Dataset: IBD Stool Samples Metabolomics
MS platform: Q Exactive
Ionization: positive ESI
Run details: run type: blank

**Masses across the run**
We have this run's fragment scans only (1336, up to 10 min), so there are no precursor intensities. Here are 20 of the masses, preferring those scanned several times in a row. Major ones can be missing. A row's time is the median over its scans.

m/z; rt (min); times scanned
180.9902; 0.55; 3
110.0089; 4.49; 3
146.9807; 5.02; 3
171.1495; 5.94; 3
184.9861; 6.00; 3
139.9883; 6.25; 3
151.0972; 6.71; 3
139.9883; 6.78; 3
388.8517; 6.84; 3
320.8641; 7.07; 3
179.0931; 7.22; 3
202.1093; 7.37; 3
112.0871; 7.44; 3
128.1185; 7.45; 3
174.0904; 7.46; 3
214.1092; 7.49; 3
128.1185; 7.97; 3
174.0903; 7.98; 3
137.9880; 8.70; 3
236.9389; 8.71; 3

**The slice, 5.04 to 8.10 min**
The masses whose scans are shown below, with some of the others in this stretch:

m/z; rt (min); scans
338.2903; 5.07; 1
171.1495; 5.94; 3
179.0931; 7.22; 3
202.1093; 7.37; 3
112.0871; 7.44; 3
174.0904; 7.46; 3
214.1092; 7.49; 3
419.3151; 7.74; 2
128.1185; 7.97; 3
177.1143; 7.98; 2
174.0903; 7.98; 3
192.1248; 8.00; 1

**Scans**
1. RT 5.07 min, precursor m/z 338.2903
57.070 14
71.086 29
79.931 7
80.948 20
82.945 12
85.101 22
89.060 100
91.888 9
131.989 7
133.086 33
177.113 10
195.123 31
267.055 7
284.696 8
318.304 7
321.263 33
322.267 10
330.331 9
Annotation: Ion C17H40NO5+, likely [M+NH4]+ of C17H36O5; structure open. Confidence 0.96. Class: Organooxygen compounds.
Assigned peaks: m/z 321.263 C17H37O5+ loss of NH3; m/z 195.123 C8H19O5+ loss of C9H21N; m/z 85.101 C6H13+; m/z 71.086 C5H11+; m/z 57.070 C4H9+
Structure candidates for C17H36O5 [M+NH4]+, most likely first: 2-[2-[2-(2-nonoxyethoxy)ethoxy]ethoxy]ethanol, CCCCCCCCCOCCOCCOCCOCCO 29%; 2-[2-[2-[2-(7-methyloctoxy)ethoxy]ethoxy]ethoxy]ethanol, CC(C)CCCCCCOCCOCCOCCOCCO 18%; 2-[2-[2-[2-(6-methyloctoxy)ethoxy]ethoxy]ethoxy]ethanol, CCC(C)CCCCCOCCOCCOCCOCCO 9%; none of these 44%

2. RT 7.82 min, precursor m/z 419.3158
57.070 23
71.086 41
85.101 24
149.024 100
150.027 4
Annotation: C26H43O4+ fits the precursor's mass; [M+H]+ of C26H42O4. Structure not assigned.
Assigned peaks: m/z 149.024 C8H5O3+; m/z 85.101 C6H13+; m/z 71.086 C5H11+; m/z 57.070 C4H9+

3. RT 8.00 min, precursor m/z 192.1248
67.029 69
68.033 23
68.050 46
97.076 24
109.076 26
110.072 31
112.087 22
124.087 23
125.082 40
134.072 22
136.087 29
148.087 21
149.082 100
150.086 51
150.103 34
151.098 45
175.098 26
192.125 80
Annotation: Ion formula C9H14N5+; adduct and structure open. Confidence 0.94.
Assigned peaks: m/z 192.125 precursor; m/z 175.098 C9H11N4+ loss of NH3; m/z 151.098 C7H11N4+ loss of C2H3N; m/z 150.103 C8H12N3+ loss of CH2N2; m/z 149.082 C7H9N4+ loss of C2H5N; m/z 148.087 C8H10N3+ loss of CH4N2; m/z 136.087 C7H10N3+ loss of C2H4N2; m/z 134.072 C7H8N3+ loss of C2H6N2; m/z 125.082 C5H9N4+ loss of C4H5N; m/z 124.087 C6H10N3+ loss of C3H4N2; m/z 112.087 C5H10N3+ loss of C4H4N2; m/z 110.072 C5H8N3+ loss of C4H6N2; m/z 109.076 C6H9N2+ loss of C3H5N3; m/z 97.076 C5H9N2+ loss of C4H5N3; m/z 68.050 C4H6N+ loss of C5H8N4; m/z 67.029 C3H3N2+ loss of C6H11N3

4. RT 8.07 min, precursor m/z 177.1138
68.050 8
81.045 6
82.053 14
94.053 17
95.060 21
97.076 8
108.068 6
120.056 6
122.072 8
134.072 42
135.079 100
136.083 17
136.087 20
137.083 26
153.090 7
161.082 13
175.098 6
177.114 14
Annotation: Ion formula C9H13N4+; adduct and structure open. Another ion of the same compound would help confirm this. Confidence 0.92.
Assigned peaks: m/z 177.114 precursor; m/z 161.082 C8H9N4+ loss of CH4; m/z 136.087 C7H10N3+ loss of C2H3N; m/z 135.079 C7H9N3+•; m/z 134.072 C7H8N3+ loss of C2H5N; m/z 122.072 C6H8N3+ loss of C3H5N; m/z 120.056 C6H6N3+ loss of C3H7N; m/z 97.076 C5H9N2+ loss of C4H4N2; m/z 95.060 C5H7N2+ loss of C4H6N2; m/z 94.053 C5H6N2+•; m/z 81.045 C4H5N2+ loss of C5H8N2; m/z 68.050 C4H6N+ loss of C5H7N3

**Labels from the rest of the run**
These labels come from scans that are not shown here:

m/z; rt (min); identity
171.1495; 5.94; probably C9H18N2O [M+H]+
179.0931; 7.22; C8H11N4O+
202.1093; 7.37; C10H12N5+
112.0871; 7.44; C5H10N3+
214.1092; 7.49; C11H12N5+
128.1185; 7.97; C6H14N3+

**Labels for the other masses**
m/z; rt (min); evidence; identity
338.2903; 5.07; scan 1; probably C17H36O5 [M+NH4]+
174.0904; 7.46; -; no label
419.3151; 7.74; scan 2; probably C26H42O4 [M+H]+
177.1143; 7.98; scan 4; probably C9H13N4+
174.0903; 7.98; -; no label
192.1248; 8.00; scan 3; C9H14N5+